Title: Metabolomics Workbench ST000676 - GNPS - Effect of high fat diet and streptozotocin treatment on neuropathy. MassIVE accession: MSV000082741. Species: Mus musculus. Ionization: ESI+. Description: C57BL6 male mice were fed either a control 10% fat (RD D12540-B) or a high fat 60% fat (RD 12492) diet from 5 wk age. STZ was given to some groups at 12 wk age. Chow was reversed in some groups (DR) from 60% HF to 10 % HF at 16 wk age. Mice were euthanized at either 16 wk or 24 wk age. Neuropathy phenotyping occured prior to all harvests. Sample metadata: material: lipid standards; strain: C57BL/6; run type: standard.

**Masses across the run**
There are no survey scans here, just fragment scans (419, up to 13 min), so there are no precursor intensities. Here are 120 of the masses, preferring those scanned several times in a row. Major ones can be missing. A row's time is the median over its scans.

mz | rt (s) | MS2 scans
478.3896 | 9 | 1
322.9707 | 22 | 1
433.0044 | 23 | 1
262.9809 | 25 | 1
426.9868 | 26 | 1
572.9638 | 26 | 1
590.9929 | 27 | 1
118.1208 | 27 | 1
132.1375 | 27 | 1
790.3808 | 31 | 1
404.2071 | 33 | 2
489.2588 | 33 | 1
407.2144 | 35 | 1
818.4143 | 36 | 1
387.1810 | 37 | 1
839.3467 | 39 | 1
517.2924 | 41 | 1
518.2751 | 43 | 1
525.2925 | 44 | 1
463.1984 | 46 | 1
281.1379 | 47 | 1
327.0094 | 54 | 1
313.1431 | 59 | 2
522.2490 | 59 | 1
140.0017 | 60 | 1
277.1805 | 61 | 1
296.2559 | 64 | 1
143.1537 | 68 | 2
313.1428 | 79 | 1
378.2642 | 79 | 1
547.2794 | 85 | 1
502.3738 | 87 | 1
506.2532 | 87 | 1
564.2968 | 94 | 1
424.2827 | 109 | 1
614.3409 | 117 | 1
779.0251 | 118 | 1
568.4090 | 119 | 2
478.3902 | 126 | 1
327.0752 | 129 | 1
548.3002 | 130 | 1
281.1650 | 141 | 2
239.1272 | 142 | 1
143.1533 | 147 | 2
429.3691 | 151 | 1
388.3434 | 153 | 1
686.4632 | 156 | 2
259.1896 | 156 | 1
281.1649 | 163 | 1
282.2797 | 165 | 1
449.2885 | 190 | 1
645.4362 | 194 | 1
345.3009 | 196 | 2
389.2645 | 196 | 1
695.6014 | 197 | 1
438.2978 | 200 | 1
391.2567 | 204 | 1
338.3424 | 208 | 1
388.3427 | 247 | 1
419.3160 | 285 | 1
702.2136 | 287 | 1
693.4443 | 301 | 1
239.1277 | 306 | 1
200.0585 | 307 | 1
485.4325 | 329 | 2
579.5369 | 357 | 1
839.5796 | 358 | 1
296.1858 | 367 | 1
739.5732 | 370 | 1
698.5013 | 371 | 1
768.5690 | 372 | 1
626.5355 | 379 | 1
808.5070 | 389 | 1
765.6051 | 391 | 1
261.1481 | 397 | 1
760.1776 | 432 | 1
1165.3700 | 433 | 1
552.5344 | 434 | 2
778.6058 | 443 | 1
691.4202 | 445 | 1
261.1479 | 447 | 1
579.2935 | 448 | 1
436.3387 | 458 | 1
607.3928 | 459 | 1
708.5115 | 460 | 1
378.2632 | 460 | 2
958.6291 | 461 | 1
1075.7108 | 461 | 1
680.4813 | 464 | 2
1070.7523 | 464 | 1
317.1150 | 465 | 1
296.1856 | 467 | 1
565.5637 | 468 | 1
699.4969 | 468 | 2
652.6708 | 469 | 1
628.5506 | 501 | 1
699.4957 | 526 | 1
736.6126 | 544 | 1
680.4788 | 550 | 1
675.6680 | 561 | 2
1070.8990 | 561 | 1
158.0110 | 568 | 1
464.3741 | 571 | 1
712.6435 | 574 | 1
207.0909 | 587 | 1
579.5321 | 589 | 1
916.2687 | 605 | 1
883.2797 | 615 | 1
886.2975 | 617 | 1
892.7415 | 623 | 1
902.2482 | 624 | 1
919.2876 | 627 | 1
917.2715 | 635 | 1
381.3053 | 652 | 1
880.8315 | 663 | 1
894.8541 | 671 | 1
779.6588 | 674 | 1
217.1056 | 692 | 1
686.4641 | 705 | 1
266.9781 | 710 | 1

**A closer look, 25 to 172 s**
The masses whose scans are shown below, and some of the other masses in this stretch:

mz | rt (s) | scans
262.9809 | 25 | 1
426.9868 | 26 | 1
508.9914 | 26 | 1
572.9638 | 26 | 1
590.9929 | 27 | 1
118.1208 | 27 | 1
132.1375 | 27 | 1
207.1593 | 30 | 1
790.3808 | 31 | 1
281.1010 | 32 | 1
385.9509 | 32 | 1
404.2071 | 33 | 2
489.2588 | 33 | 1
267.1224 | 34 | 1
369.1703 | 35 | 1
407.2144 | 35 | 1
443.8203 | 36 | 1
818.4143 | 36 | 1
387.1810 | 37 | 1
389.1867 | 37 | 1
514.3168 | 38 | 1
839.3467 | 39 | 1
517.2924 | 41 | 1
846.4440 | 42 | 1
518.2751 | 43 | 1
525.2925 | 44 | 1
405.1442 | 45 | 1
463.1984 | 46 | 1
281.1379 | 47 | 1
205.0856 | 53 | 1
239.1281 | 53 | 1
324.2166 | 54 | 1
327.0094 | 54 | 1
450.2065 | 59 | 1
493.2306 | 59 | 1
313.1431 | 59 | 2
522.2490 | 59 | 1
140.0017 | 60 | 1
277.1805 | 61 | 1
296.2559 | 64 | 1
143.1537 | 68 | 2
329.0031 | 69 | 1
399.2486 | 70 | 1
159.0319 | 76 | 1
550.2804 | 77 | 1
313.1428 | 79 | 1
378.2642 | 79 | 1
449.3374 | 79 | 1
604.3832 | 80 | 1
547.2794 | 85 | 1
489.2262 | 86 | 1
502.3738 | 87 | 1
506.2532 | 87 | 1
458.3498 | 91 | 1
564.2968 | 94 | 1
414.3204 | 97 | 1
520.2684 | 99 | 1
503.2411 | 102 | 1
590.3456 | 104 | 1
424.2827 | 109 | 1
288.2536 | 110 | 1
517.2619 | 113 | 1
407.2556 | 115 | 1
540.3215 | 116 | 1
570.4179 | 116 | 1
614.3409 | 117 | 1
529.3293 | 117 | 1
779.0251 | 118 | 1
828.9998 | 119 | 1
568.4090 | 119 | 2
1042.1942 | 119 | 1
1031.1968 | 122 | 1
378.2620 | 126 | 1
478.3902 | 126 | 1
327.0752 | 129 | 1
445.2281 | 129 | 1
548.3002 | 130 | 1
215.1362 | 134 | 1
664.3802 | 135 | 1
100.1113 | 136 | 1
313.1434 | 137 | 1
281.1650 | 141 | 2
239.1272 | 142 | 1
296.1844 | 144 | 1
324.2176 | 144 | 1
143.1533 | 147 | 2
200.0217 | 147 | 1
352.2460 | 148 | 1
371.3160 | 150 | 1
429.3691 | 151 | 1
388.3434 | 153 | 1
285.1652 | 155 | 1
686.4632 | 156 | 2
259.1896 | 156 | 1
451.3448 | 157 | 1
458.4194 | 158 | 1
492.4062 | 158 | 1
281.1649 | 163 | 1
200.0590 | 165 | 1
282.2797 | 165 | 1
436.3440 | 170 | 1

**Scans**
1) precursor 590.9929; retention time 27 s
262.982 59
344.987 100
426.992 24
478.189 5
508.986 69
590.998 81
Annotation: Likely inorganic or metal-containing ion.

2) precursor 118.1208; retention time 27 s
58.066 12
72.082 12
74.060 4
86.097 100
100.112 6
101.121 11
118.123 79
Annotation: Low-mass fragments fit 100.112 C6H14N+.

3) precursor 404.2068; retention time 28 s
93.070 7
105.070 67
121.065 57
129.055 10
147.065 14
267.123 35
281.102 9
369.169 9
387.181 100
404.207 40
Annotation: Likely formula C22H26O6 ([M+NH4]+, ion C22H30NO6+).
Possible structures for C22H26O6 [M+NH4]+ (probability):
  0.47 Cc1ccc(C2OC3COC(c4ccc(C)cc4)OC3C(C(O)CO)O2)cc1
  0.06 Cc1cccc(C2OC3COC(c4cccc(C)c4)OC3C(C(O)CO)O2)c1
  0.05 Cc1ccccc1C1OC2COC(c3ccccc3C)OC2C(C(O)CO)O1
  0.04 Cc1ccc(C2OCC(C3OC(c4ccc(C)cc4)OC3C(O)CO)O2)cc1
  0.38 something else
Assigned peaks:
  93.070 = C7H9+
  105.070 = C8H9+
  121.065 = C8H9O+
  129.055 = C6H9O3+
  147.065 = C6H11O4+
  267.123 = C14H19O5+ (loss of C8H11NO)
  281.102 = C14H17O6+ (loss of C8H13N)
  369.169 = C22H25O5+ (loss of H2O + NH3)
  387.181 = C22H27O6+ (loss of NH3)
  404.207 = precursor

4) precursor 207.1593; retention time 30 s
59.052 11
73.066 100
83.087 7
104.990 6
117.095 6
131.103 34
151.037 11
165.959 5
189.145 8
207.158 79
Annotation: Tentative composition C10H23O4+. The call may need more than this one scan.

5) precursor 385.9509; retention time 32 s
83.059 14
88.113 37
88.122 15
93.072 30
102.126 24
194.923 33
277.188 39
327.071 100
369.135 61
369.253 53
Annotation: Low-mass fragments fit 102.126 C6H16N+, 88.113 C5H14N+.

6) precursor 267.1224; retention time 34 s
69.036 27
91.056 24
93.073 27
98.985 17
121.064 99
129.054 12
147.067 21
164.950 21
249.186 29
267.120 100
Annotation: Tentative composition C14H19O5+. This scan alone may not settle the call.

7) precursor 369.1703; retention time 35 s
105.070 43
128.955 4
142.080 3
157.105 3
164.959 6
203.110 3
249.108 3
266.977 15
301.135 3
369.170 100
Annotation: Appears at about the same time as scan 3, and together they fit one molecule, C22H26O6, as [M+NH4]+ there and [M+H-H2O]+ here. The ion is then C22H25O5+.
Assigned peaks:
  105.070 = C8H9+
  369.170 = precursor

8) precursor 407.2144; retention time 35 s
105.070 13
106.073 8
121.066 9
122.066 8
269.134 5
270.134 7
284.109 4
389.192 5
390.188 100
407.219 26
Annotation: Losses from the precursor: NH3 to 390.188. Low-mass fragments fit 105.070 C8H9+. Formula candidates: C22H29F2N2O3+, score 0.44.

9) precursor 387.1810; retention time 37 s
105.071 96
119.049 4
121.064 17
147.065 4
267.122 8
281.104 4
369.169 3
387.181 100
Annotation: Appears at about the same time as scan 3, and together they fit one molecule, C22H26O6, as [M+NH4]+ there and [M+H]+ here. The ion is then C22H27O6+.
Possible structures for C22H26O6 [M+H]+ (probability):
  0.51 Cc1ccc(C2OC3COC(c4ccc(C)cc4)OC3C(C(O)CO)O2)cc1
  0.05 Cc1ccc(C2OCC(C3OC(c4ccc(C)cc4)OC3C(O)CO)O2)cc1
  0.04 Cc1ccc(C2OCC(C(O)C(O)C3COC(c4ccc(C)cc4)O3)O2)cc1
  0.40 something else
Assigned peaks:
  105.071 = C8H9+
  121.064 = C8H9O+
  267.122 = C14H19O5+ (loss of C8H8O)
  387.181 = precursor

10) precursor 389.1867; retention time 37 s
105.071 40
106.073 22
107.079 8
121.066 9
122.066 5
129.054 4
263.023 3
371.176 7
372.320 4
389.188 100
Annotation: Tentative composition C22H27O6+. What was isolated is the M+2 isotope of that ion.

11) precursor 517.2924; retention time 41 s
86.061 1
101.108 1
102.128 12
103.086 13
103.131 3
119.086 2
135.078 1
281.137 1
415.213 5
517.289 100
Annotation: Low-mass fragments fit 119.086 C9H11+, 103.086 C4H11N2O+, 102.128 C6H16N+. Formula candidates: C28H41N2O7+, score 0.09.

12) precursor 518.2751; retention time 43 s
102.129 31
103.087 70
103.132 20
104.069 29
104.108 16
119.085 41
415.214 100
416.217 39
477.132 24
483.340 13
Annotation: Low-mass fragments fit 119.085 C9H11+, 104.108 C5H14NO+, 103.087 C4H11N2O+. Commonly read as 104.108 (choline), though other structures fit.

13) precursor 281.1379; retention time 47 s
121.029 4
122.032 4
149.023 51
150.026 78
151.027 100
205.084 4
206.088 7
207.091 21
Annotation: Tentative composition C15H21O5+. Some main peaks are unassigned, so the spectrum may be mixed.

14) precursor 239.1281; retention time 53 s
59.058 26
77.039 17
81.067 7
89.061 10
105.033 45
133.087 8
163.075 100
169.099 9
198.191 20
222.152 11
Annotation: Likely formula C13H18O4 ([M+H]+, ion C13H19O4+).
Possible structures for C13H18O4 [M+H]+ (probability):
  0.13 1-(2-hydroxypropoxy)propan-2-yl benzoate, CC(O)COCC(C)OC(=O)c1ccccc1
  0.87 something else
Assigned peaks:
  77.039 = C6H5+ (loss of C7H14O4)
  105.033 = C7H5O+ (loss of C6H14O3)
  133.087 = C6H13O3+ (loss of C7H6O)
  163.075 = C10H11O2+ (loss of C3H8O2)

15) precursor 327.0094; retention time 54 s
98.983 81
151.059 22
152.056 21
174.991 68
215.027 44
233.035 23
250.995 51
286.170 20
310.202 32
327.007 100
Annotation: Tentative composition C9H19Cl3O4P+. The call may need more than this one scan.

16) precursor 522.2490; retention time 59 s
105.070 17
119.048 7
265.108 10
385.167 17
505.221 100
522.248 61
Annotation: Losses from the precursor: NH3 to 505.221. Low-mass fragments fit 105.070 C8H9+. Formula candidates: C28H37NNaO7+, score 0.26.

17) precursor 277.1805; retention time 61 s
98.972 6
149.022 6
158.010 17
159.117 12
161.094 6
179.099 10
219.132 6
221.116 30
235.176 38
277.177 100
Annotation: Losses from the precursor: C4H8 to 221.116. Low-mass fragments fit 159.117 C12H15+.

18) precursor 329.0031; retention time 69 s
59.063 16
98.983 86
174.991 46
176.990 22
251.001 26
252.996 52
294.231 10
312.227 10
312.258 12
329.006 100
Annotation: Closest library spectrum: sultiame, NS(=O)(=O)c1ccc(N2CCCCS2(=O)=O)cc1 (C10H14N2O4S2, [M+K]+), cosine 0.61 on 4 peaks; too weak to name it.

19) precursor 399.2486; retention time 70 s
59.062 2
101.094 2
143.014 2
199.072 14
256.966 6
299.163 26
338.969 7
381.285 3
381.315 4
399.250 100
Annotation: Best structure, with high confidence: Tri(butoxyethyl)phosphate, CCCCOCCOP(=O)(OCCOCCCC)OCCOCCCC (C18H39O7P, [M+H]+). Likely class: Organic phosphoric acids and derivatives.
Possible structures for C18H39O7P [M+H]+ (probability):
  0.93 Tri(butoxyethyl)phosphate, CCCCOCCOP(=O)(OCCOCCCC)OCCOCCCC
  0.07 something else
Assigned peaks:
  199.072 = C6H16O5P+
  299.163 = C12H28O6P+ (*OP(=O)(OCCOCCCC)OCCOCCCC)
  399.250 = precursor

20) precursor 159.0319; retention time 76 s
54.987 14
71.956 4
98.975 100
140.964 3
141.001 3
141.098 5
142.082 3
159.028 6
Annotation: Likely inorganic or metal-containing ion.

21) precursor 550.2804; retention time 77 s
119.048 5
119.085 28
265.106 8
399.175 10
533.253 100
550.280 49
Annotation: Tentative composition C32H40NO7+.
Assigned peaks:
  119.048 = C8H7O+
  119.085 = C9H11+
  265.106 = C14H17O5+
  533.253 = C32H37O7+ (loss of NH3)
  550.280 = precursor

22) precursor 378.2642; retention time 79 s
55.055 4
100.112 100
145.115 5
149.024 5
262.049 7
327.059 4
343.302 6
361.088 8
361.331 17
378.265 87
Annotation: Formula candidates: C22H36NO4+, score 0.63. If C22H36NO4+: fragment formulas: 149.024 C8H5O3+, 100.112 C6H14N+, 55.055 C4H7+.

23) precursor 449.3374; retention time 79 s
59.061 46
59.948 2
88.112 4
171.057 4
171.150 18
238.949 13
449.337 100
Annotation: Low-mass fragments fit 171.150 C9H19N2O+, 88.112 C5H14N+, 59.061 C2H7N2+. Formula candidates: C26H45N2O4+, score 0.44.

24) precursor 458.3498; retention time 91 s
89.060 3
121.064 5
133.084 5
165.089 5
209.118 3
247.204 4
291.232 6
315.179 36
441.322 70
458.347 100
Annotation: Likely formula C25H44O6 ([M+NH4]+, ion C25H48NO6+). Likely class: Benzene and substituted derivatives.
Possible structures for C25H44O6 [M+NH4]+ (probability):
  0.50 CCCCCCC(C)(C)c1ccc(OCCOCCOCCOCCOCCO)cc1
  0.06 CCCCCCCCCc1ccc(OCCOCCOCCOCCOCCO)cc1
  0.04 CCC(C)CCC(CC)c1ccc(OCCOCCOCCOCCOCCO)cc1
  0.04 CCCCCC(C)(CC)c1ccc(OCCOCCOCCOCCOCCO)cc1
  0.36 something else
Assigned peaks:
  121.064 = C8H9O+
  165.089 = C10H13O2+
  247.204 = C17H27O+
  315.179 = C16H27O6+ (loss of C9H21N)
  441.322 = C25H45O6+ (loss of NH3)
  458.347 = precursor

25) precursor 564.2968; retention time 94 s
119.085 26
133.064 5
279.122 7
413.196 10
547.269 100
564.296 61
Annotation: Tentative composition C33H42NO7+.
Assigned peaks:
  119.085 = C9H11+
  133.064 = C9H9O+
  279.122 = C15H19O5+
  413.196 = C24H29O6+ (loss of C9H13NO)
  547.269 = C33H39O7+ (loss of NH3)
  564.296 = precursor

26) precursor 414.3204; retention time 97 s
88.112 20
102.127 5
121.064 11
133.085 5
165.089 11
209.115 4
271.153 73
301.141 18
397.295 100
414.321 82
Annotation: [M+NH4]+ of C23H40O5; a weak lead is CCCCCCC(C)(C)c1ccc(OCCOCCOCCOCCO)cc1 or something close to it.
Possible structures for C23H40O5 [M+NH4]+ (probability):
  0.31 CCCCCCC(C)(C)c1ccc(OCCOCCOCCOCCO)cc1
  0.18 nonoxynol 4, CCCCCCCCCc1ccc(OCCOCCOCCOCCO)cc1
  0.05 CC(C)CCCCCCc1ccc(OCCOCCOCCOCCO)cc1
  0.03 CCCCCC(C)(CC)c1ccc(OCCOCCOCCOCCO)cc1
  0.43 something else
Assigned peaks:
  121.064 = C8H9O+
  271.153 = C14H23O5+ (loss of C9H21N)
  397.295 = C23H41O5+ (loss of NH3)
  414.321 = precursor

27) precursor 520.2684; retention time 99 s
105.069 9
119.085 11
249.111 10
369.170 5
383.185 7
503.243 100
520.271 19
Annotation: Tentative composition C31H38NO6+.
Assigned peaks:
  105.069 = C8H9+
  119.085 = C9H11+
  249.111 = C14H17O4+
  369.170 = C22H25O5+ (loss of C9H13NO)
  383.185 = C23H27O5+ (loss of C8H11NO)
  503.243 = C31H35O6+ (loss of NH3)
  520.271 = precursor

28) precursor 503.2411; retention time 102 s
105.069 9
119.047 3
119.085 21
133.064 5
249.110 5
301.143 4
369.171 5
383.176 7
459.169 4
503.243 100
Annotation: Low-mass fragments fit 119.085 C9H11+, 105.069 C8H9+.

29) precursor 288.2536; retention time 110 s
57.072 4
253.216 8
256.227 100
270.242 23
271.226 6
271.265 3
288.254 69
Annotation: Ion formula C16H34NO3+; adduct and structure open.
Assigned peaks:
  253.216 = C16H29O2+ (loss of H2O + NH3)
  256.227 = C15H30NO2+ (loss of CH4O)
  270.242 = C16H32NO2+ (loss of H2O)
  271.226 = C16H31O3+ (loss of NH3)
  288.254 = precursor

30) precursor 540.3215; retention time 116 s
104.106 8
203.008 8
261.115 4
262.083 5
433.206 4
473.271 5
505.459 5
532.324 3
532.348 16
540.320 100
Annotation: Low-mass fragments fit 104.106 C5H14NO+. Commonly read as 104.106 (choline), though other structures fit.

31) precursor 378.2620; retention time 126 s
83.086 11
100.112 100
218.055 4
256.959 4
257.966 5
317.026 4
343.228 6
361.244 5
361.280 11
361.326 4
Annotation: Low-mass fragments fit 100.112 C6H14N+, 83.086 C6H11+. Formula candidates: C22H36NO4+, score 0.19.

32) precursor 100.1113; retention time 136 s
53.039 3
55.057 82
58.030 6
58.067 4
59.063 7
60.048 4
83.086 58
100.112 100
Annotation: Cyclohexylamine, C6H13N, [M+H]+, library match (level 2). SMILES NC1CCCCC1. Compound class: Organonitrogen compounds.
Assigned peaks:
  53.039 = C4H5+
  83.086 = C6H11+ (loss of NH3)
  100.112 = precursor

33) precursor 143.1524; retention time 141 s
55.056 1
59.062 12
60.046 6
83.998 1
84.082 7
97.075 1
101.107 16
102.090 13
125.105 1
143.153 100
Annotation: Low-mass fragments fit 101.107 C5H13N2+.

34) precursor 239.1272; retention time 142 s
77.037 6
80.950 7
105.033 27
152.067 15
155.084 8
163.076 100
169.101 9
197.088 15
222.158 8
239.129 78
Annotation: Formula candidates: C13H19O4+, score 0.24.

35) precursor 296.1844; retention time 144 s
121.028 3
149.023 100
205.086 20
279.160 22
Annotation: [M+NH4]+ of C16H22O4; probably Dibutyl phthalate, CCCCOC(=O)c1ccccc1C(=O)OCCCC or a near isomer. Likely class: Benzene and substituted derivatives.
Possible structures for C16H22O4 [M+NH4]+ (probability):
  0.45 Dibutyl phthalate, CCCCOC(=O)c1ccccc1C(=O)OCCCC
  0.03 Diisobutyl phthalate, CC(C)COC(=O)c1ccccc1C(=O)OCC(C)C
  0.52 something else
Assigned peaks:
  149.023 = C8H5O3+
  279.160 = C16H23O4+ (loss of NH3)

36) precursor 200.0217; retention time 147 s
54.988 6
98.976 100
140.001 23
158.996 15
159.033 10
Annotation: Probably not a sample metabolite as such: calcium adduct ion, CaC6H10NO4+.

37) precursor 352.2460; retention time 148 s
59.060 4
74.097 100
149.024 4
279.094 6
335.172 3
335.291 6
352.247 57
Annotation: Tentative composition C20H34NO4+. This scan alone may not settle the call.
Assigned peaks:
  74.097 = C4H12N+
  149.024 = C8H5O3+
  352.247 = precursor

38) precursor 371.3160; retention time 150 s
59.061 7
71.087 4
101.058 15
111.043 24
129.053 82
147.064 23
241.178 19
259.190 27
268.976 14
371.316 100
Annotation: [M+H]+ of C22H42O4; best candidate, uncertain: Di(2-ethylhexyl) adipate, CCCCC(CC)COC(=O)CCCCC(=O)OCC(CC)CCCC. Likely class: Fatty Acyls.
Possible structures for C22H42O4 [M+H]+ (probability):
  0.57 Di(2-ethylhexyl) adipate, CCCCC(CC)COC(=O)CCCCC(=O)OCC(CC)CCCC
  0.12 Dioctyl adipate, CCCCCCCCOC(=O)CCCCC(=O)OCCCCCCCC
  0.04 bis(6-methylheptyl) hexanedioate, CC(C)CCCCCOC(=O)CCCCC(=O)OCCCCCC(C)C
  0.27 something else
Assigned peaks:
  111.043 = C6H7O2+
  129.053 = C6H9O3+
  147.064 = C6H11O4+
  241.178 = C14H25O3+ (loss of C8H18O)
  259.190 = C14H27O4+ (loss of C8H16)
  371.316 = precursor

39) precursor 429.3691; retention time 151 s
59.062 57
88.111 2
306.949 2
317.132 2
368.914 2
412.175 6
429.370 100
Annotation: Ion formula C24H49N2O4+; adduct and structure open. This ion alone may not settle the call.

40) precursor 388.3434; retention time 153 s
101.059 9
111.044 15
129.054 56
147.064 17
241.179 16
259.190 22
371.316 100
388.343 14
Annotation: Comes out with scan 38, and the two masses fit one molecule, C22H42O4, as [M+H]+ there and [M+NH4]+ here. That would make the ion C22H46NO4+.
Assigned peaks:
  101.059 = C5H9O2+
  111.044 = C6H7O2+
  129.054 = C6H9O3+
  147.064 = C6H11O4+
  259.190 = C14H27O4+ (loss of C8H19N)
  371.316 = C22H43O4+ (loss of NH3)
  388.343 = precursor

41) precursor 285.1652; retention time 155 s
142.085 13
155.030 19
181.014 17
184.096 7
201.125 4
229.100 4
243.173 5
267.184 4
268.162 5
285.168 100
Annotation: No annotation.

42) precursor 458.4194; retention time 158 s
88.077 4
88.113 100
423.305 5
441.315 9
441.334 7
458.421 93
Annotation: Low-mass fragments fit 88.113 C5H14N+. Formula candidates: C27H56NO4+, score 0.43.

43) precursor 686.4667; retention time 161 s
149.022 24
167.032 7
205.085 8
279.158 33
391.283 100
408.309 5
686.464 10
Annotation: Formula candidates: C40H64NO8+, score 0.18.

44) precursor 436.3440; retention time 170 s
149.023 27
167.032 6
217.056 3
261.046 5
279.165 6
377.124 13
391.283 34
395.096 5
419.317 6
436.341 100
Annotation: Likely formula C26H42O4 ([M+NH4]+, ion C26H46NO4+). Likely class: Benzene and substituted derivatives. This scan alone may not settle the call.
Assigned peaks:
  149.023 = C8H5O3+
  167.032 = C8H7O4+
  391.283 = C24H39O4+ (loss of C2H7N)
  419.317 = C26H43O4+ (loss of NH3)
  436.341 = precursor

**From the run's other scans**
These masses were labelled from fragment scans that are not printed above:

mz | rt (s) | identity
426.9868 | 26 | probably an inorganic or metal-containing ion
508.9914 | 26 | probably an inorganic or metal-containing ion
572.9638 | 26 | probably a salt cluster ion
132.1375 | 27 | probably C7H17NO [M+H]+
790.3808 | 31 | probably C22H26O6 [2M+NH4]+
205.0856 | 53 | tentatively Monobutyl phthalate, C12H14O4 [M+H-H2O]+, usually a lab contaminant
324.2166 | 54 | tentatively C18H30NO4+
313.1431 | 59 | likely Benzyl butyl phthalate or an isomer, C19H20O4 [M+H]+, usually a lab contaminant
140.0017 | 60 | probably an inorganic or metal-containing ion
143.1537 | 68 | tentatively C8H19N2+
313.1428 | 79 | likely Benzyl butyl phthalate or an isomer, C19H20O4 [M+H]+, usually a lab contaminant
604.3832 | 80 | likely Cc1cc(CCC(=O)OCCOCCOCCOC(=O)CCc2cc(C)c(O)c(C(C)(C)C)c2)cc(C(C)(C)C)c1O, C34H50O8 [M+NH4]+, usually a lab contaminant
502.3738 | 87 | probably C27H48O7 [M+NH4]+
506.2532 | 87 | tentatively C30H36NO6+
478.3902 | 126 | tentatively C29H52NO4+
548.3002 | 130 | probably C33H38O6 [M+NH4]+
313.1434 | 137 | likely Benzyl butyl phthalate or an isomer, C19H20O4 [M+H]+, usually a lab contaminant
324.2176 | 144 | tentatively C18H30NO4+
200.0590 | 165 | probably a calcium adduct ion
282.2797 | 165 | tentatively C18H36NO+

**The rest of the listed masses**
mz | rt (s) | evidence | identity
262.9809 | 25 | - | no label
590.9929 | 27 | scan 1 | probably an inorganic or metal-containing ion
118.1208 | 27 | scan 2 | no label
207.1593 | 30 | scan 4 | tentatively C10H23O4+
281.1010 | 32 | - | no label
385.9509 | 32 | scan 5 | no label
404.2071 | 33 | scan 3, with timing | probably [M+NH4]+ of the molecule that gives 387.1810 (C22H26O6)
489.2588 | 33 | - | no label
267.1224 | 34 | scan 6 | tentatively C14H19O5+
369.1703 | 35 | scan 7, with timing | probably [M+H-H2O]+ of the molecule that gives 387.1810 (C22H26O6)
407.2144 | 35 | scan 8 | no label
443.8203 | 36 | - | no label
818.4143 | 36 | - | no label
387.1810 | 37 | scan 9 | probably C22H26O6 [M+H]+
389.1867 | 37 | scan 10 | perhaps an isotope peak of C22H27O6+
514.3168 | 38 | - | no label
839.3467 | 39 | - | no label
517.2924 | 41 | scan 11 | no label
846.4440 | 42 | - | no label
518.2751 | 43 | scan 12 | no label
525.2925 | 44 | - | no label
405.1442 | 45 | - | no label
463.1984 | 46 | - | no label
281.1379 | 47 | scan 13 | tentatively C15H21O5+ (the spectrum may be mixed)
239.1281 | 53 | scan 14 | probably C13H18O4 [M+H]+
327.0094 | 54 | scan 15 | tentatively C9H19Cl3O4P+
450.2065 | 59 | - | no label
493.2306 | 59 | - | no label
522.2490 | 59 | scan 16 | no label
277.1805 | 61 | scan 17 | no label
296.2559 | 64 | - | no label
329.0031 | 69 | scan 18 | no label
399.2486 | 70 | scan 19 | Tri(butoxyethyl)phosphate, C18H39O7P [M+H]+, usually a lab contaminant
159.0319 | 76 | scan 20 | probably an inorganic or metal-containing ion
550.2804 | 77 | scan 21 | tentatively C32H40NO7+
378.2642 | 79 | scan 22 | no label
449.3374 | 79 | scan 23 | no label
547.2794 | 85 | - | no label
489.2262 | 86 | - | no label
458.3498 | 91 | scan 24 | probably C25H44O6 [M+NH4]+
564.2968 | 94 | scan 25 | tentatively C33H42NO7+
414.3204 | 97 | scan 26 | tentatively CCCCCCC(C)(C)c1ccc(OCCOCCOCCOCCO)cc1 or an isomer, C23H40O5 [M+NH4]+, usually a lab contaminant
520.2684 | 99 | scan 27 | tentatively C31H38NO6+
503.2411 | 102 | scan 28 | no label
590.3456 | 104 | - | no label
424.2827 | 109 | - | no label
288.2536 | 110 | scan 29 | C16H34NO3+
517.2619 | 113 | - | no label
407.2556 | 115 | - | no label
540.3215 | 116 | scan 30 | no label
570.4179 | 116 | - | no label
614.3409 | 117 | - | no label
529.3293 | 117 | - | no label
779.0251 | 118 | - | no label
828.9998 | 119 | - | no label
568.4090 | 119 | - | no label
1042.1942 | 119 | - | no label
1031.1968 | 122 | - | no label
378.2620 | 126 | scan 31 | no label
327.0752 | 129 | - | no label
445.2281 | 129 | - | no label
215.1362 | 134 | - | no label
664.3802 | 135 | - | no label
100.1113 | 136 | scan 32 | putatively Cyclohexylamine, C6H13N [M+H]+, usually a lab contaminant
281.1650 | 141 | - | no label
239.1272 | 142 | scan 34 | no label
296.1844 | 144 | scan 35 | likely Dibutyl phthalate or an isomer, C16H22O4 [M+NH4]+, usually a lab contaminant
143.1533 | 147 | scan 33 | no label
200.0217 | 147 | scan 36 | probably a calcium adduct ion
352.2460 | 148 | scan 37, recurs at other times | tentatively C20H34NO4+ (perhaps background, or a peak's tail)
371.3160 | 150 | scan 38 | tentatively Di(2-ethylhexyl) adipate, C22H42O4 [M+H]+, usually a lab contaminant
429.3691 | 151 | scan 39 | probably C24H49N2O4+
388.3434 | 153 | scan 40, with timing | probably [M+NH4]+ of the molecule that gives 371.3160 (tentatively Di(2-ethylhexyl) adipate), usually a lab contaminant
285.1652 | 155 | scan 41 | no label
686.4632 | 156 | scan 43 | no label
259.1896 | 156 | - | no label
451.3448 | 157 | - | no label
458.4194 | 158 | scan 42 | no label
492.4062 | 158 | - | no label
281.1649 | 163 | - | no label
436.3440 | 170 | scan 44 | probably C26H42O4 [M+NH4]+

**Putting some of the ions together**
- At 37 s, 3 masses probably come from one molecule, C22H26O6: 387.1810 [M+H]+, 404.2071 [M+NH4]+ and 369.1703 [M+H-H2O]+.
- At 150 s, 2 masses probably come from one molecule, tentatively Di(2-ethylhexyl) adipate (C22H42O4), usually a lab contaminant: 371.3160 [M+H]+ and 388.3434 [M+NH4]+.